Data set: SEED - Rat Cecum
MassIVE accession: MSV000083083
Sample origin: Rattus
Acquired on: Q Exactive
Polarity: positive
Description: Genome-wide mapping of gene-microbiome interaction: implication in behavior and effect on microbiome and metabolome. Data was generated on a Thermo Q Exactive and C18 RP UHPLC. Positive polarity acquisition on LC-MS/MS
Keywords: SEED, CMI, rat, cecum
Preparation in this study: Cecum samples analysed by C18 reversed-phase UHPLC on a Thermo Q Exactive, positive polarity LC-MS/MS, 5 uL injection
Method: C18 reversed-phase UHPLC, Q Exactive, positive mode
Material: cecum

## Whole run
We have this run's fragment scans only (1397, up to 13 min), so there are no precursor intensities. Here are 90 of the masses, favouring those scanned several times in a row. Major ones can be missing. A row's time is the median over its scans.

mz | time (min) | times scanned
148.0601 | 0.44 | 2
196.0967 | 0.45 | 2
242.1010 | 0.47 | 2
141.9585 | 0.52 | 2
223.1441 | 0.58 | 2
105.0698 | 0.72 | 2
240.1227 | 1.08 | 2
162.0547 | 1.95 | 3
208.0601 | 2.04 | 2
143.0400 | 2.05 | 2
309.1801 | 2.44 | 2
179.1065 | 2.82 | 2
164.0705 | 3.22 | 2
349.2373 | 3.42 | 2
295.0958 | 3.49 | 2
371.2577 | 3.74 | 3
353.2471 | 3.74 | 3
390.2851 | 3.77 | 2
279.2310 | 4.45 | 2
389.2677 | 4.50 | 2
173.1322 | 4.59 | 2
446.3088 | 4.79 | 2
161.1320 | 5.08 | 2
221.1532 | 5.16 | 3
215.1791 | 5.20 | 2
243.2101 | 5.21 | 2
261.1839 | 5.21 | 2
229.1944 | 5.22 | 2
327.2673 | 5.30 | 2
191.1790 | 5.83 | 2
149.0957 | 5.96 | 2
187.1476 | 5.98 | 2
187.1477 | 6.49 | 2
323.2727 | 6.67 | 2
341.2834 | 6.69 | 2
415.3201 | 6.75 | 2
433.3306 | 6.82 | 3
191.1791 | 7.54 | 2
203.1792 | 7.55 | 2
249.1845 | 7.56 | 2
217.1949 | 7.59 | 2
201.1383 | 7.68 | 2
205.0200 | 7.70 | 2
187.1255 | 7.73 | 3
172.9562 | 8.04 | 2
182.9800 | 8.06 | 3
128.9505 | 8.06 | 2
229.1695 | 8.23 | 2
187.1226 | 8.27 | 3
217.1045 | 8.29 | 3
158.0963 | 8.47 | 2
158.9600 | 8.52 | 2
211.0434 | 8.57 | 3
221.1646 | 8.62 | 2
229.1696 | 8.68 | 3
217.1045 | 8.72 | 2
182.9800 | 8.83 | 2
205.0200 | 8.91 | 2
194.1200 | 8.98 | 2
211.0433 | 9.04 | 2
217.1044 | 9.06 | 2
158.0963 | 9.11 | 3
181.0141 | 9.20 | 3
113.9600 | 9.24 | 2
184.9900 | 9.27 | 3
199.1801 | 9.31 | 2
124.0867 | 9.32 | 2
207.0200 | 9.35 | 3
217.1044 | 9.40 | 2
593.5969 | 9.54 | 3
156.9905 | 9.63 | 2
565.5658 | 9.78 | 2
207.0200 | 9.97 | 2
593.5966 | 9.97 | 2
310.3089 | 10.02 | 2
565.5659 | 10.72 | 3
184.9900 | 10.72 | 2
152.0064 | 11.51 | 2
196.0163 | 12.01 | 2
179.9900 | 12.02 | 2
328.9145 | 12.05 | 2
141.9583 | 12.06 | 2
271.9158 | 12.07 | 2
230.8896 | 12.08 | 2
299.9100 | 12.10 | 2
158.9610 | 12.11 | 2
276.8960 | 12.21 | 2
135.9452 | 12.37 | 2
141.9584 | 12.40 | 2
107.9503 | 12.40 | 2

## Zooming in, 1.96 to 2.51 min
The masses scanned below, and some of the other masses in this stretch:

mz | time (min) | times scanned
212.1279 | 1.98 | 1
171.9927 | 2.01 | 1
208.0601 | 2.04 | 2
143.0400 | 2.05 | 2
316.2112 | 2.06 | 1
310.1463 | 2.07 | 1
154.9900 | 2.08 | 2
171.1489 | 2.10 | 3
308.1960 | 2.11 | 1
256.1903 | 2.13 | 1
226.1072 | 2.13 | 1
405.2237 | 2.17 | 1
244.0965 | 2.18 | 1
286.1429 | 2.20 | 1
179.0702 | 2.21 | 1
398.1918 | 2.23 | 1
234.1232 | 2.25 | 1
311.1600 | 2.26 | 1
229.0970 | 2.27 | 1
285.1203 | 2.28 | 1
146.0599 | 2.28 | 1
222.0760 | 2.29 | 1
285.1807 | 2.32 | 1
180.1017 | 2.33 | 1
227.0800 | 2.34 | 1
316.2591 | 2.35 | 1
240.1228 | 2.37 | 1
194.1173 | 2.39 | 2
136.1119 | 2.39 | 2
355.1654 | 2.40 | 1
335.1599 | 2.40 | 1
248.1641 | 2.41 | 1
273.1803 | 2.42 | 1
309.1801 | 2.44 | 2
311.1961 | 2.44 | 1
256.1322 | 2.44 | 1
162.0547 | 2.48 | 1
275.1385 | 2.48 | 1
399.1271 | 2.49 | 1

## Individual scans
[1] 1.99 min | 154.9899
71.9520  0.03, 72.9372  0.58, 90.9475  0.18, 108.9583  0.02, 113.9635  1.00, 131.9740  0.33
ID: Likely inorganic or metal-containing ion.

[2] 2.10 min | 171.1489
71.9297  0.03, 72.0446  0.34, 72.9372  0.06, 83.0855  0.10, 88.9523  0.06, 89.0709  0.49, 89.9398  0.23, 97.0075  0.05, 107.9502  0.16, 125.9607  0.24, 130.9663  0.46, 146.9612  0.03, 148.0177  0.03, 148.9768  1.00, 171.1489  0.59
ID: Tentative composition C9H19N2O+. Some main peaks are unassigned, so the spectrum may be mixed.

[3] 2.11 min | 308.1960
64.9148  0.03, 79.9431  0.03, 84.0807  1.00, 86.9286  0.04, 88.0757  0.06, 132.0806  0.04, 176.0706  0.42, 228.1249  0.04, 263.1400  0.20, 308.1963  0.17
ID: Ion formula C16H26N3O3+; adduct and structure open.
Peaks:
m/z 308.1963 C16H26N3O3+ precursor
m/z 176.0706 C10H10NO2+
m/z 132.0806 C9H10N+
m/z 88.0757 C4H10NO+
m/z 84.0807 C5H10N+

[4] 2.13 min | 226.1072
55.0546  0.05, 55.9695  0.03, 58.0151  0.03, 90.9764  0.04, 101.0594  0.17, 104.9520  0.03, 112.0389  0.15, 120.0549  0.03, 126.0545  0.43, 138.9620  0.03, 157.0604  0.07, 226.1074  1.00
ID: Tentative composition C11H16NO4+.
Possible structures for C11H15NO4 [M+H]+ (probability):
5-(3-hydroxy-2-methyl-4-oxo-1-pyridinyl)pentanoic acid, Cc1c(O)c(=O)ccn1CCCCC(=O)O 35%
not listed 65%
Peaks:
m/z 226.1074 C11H16NO4+ precursor
m/z 126.0545 C6H8NO2+
m/z 112.0389 C5H6NO2+
m/z 101.0594 C5H9O2+
m/z 55.0546 C4H7+

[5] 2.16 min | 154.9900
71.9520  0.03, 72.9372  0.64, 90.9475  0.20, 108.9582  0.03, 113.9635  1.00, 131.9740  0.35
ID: Likely inorganic or metal-containing ion.

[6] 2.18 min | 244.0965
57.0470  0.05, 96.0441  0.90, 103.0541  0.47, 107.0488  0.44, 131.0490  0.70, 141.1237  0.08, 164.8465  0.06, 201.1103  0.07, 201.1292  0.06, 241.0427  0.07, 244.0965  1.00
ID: Ion formula C14H14NO3+; adduct and structure open. Class: Phenylpropanoic acids.
Peaks:
m/z 244.0965 C14H14NO3+ precursor
m/z 131.0490 C9H7O+
m/z 107.0488 C7H7O+
m/z 103.0541 C8H7+
m/z 96.0441 C5H6NO+

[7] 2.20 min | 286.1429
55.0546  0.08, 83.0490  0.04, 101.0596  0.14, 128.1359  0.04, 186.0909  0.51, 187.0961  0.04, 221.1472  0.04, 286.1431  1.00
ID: Ion formula C17H20NO3+; adduct and structure open.
Peaks:
m/z 286.1431 C17H20NO3+ precursor
m/z 186.0909 C12H12NO+
m/z 101.0596 C5H9O2+
m/z 83.0490 C5H7O+
m/z 55.0546 C4H7+

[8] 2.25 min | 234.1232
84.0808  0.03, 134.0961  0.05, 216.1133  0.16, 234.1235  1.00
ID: Likely formula C12H15N3O2 ([M+H]+, ion C12H16N3O2+).
Peaks:
m/z 234.1235 C12H16N3O2+ precursor
m/z 216.1133 C12H14N3O+ (loss of H2O)
m/z 134.0961 C9H12N+
m/z 84.0808 C5H10N+

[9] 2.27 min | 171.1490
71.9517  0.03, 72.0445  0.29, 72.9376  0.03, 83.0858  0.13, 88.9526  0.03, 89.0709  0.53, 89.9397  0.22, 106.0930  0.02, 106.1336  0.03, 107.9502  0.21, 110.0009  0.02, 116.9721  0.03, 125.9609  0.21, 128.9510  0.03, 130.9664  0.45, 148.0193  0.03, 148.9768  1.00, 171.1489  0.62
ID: Tentative composition C9H19N2O+. Some main peaks are unassigned, so the spectrum may be mixed.

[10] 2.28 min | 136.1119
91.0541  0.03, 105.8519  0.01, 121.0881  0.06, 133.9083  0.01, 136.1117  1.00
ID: Ion formula C9H14N+; adduct and structure open.
Peaks:
m/z 136.1117 C9H14N+ precursor
m/z 121.0881 C8H11N+•
m/z 91.0541 C7H7+ (loss of C2H7N)

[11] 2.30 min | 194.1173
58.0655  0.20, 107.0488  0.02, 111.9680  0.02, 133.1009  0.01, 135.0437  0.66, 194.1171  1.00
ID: [M]+ of C11H16NO2; best candidate, uncertain: (4-carboxyphenyl)methyl-trimethylazanium, C[N+](C)(C)Cc1ccc(C(=O)O)cc1.
Possible structures for C11H16NO2 [M]+ (probability):
(4-carboxyphenyl)methyl-trimethylazanium, C[N+](C)(C)Cc1ccc(C(=O)O)cc1 58%
(3-carboxyphenyl)methyl-trimethylazanium, C[N+](C)(C)Cc1cccc(C(=O)O)c1 6%
not listed 36%
Peaks:
m/z 194.1171 C11H16NO2+ precursor
m/z 135.0437 C8H7O2+ (loss of C3H9N)
m/z 58.0655 C3H8N+

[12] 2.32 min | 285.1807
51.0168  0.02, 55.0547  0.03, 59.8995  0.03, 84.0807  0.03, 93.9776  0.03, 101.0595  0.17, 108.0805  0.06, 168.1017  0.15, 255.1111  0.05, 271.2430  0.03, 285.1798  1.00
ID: Likely formula C14H24N2O4 ([M+H]+, ion C14H25N2O4+). This scan alone may not settle the call.
Peaks:
m/z 285.1798 C14H25N2O4+ precursor
m/z 168.1017 C9H14NO2+
m/z 108.0805 C7H10N+
m/z 101.0595 C5H9O2+
m/z 84.0807 C5H10N+
m/z 55.0547 C4H7+

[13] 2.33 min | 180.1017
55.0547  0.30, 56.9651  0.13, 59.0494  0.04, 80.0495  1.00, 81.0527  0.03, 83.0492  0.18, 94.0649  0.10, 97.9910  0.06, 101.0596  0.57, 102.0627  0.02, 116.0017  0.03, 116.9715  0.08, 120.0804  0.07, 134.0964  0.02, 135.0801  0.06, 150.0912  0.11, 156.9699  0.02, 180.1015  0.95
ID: Ion formula C10H14NO2+; adduct and structure open.
Possible structures for C10H14NO2 [M]+ (probability):
carboxybutylpyridinium, O=C(O)CCCC[n+]1ccccc1 29%
not listed 71%
Peaks:
m/z 180.1015 C10H14NO2+ precursor
m/z 150.0912 C9H12NO+ (loss of CH2O)
m/z 135.0801 C9H11O+ (loss of CH3NO)
m/z 120.0804 C8H10N+ (loss of C2H4O2)
m/z 101.0596 C5H9O2+ (loss of C5H5N)
m/z 94.0649 C6H8N+ (loss of C4H6O2)
m/z 83.0492 C5H7O+ (loss of C5H7NO)
m/z 80.0495 C5H6N+
m/z 55.0547 C4H7+

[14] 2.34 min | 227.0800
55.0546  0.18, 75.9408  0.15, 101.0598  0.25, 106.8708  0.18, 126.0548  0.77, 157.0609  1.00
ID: By mass alone: 126.0548 C6H8NO2+, 101.0598 C5H9O2+, 55.0546 C4H7+.

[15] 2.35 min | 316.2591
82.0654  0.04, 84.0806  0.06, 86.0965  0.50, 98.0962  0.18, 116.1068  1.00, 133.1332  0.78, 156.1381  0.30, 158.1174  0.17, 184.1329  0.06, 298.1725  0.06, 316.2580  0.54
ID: Candidate ion formulas, none certain: C16H34N3O3+ 0.82. Top candidate: [M+H]+ of C16H33N3O3. Assuming C16H34N3O3+: fragment formulas: 184.1329 C10H18NO2+, 158.1174 C8H16NO2+, 156.1381 C9H18NO+, 133.1332 C6H17N2O+, 116.1068 C6H14NO+, 98.0962 C6H12N+, 86.0965 C5H12N+, 84.0806 C5H10N+, 82.0654 C5H8N+.

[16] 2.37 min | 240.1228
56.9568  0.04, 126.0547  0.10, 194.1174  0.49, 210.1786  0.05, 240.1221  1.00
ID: Likely formula C12H17NO4 ([M+H]+, ion C12H18NO4+). Class: Carboxylic acids and derivatives.
Possible structures for C12H17NO4 [M+H]+ (probability):
CCC(C(=O)O)N1C(=O)C2CCCCC2C1=O 35%
not listed 65%
Peaks:
m/z 240.1221 C12H18NO4+ precursor
m/z 194.1174 C11H16NO2+ (loss of CH2O2)
m/z 126.0547 C6H8NO2+

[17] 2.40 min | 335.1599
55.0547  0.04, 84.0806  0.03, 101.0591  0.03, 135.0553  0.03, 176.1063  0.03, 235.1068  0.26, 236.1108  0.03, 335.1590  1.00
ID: Likely formula C17H22N2O5 ([M+H]+, ion C17H23N2O5+). This scan alone may not settle the call.
Peaks:
m/z 335.1590 C17H23N2O5+ precursor
m/z 235.1068 C12H15N2O3+
m/z 176.1063 C11H14NO+
m/z 135.0553 C7H7N2O+
m/z 101.0591 C5H9O2+
m/z 84.0806 C5H10N+
m/z 55.0547 C4H7+

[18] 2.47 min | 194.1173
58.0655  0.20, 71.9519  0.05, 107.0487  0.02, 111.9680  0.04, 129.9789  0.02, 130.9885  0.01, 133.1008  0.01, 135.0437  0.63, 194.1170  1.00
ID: [M]+ of C11H16NO2; best candidate, uncertain: (4-carboxyphenyl)methyl-trimethylazanium, C[N+](C)(C)Cc1ccc(C(=O)O)cc1.
Possible structures for C11H16NO2 [M]+ (probability):
(4-carboxyphenyl)methyl-trimethylazanium, C[N+](C)(C)Cc1ccc(C(=O)O)cc1 58%
(3-carboxyphenyl)methyl-trimethylazanium, C[N+](C)(C)Cc1cccc(C(=O)O)c1 6%
not listed 36%
Peaks:
m/z 194.1170 C11H16NO2+ precursor
m/z 135.0437 C8H7O2+ (loss of C3H9N)
m/z 58.0655 C3H8N+

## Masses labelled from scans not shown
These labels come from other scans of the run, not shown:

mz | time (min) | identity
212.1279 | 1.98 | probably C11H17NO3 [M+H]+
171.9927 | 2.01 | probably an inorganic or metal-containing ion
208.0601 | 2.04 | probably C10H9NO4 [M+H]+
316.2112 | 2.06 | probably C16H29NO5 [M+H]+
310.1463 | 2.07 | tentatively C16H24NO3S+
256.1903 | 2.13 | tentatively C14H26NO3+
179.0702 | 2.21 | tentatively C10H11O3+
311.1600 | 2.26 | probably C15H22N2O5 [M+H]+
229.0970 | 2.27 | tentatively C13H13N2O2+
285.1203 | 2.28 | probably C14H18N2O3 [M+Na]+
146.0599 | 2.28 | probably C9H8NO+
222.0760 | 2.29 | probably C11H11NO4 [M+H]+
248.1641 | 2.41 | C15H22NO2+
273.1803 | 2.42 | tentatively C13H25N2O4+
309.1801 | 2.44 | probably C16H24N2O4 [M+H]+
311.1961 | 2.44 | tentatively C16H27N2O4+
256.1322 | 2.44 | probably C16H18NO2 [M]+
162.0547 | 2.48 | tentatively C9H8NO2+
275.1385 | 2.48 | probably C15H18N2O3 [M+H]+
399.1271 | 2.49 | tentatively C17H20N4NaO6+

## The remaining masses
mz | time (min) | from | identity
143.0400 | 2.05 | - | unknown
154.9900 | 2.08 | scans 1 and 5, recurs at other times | probably an inorganic or metal-containing ion (perhaps background, or a peak's tail)
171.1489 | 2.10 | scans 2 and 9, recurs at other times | tentatively C9H19N2O+ (the spectrum may be mixed) (perhaps background, or a peak's tail)
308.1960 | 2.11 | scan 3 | C16H26N3O3+
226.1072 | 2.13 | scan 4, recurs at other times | tentatively C11H16NO4+ (perhaps background, or a peak's tail)
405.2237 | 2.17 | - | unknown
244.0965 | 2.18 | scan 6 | C14H14NO3+
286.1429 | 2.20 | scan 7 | C17H20NO3+
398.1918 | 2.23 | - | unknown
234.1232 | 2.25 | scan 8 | probably C12H15N3O2 [M+H]+
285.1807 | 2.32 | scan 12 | probably C14H24N2O4 [M+H]+
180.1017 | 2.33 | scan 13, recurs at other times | C10H14NO2+ (perhaps background, or a peak's tail)
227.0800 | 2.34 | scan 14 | unknown
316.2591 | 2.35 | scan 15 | unknown
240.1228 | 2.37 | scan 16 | probably C12H17NO4 [M+H]+
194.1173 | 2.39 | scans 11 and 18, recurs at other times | tentatively (4-carboxyphenyl)methyl-trimethylazanium, C11H16NO2 [M]+, usually a lab contaminant (perhaps background, or a peak's tail)
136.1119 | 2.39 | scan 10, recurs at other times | C9H14N+ (perhaps background, or a peak's tail)
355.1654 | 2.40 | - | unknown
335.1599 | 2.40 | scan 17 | probably C17H22N2O5 [M+H]+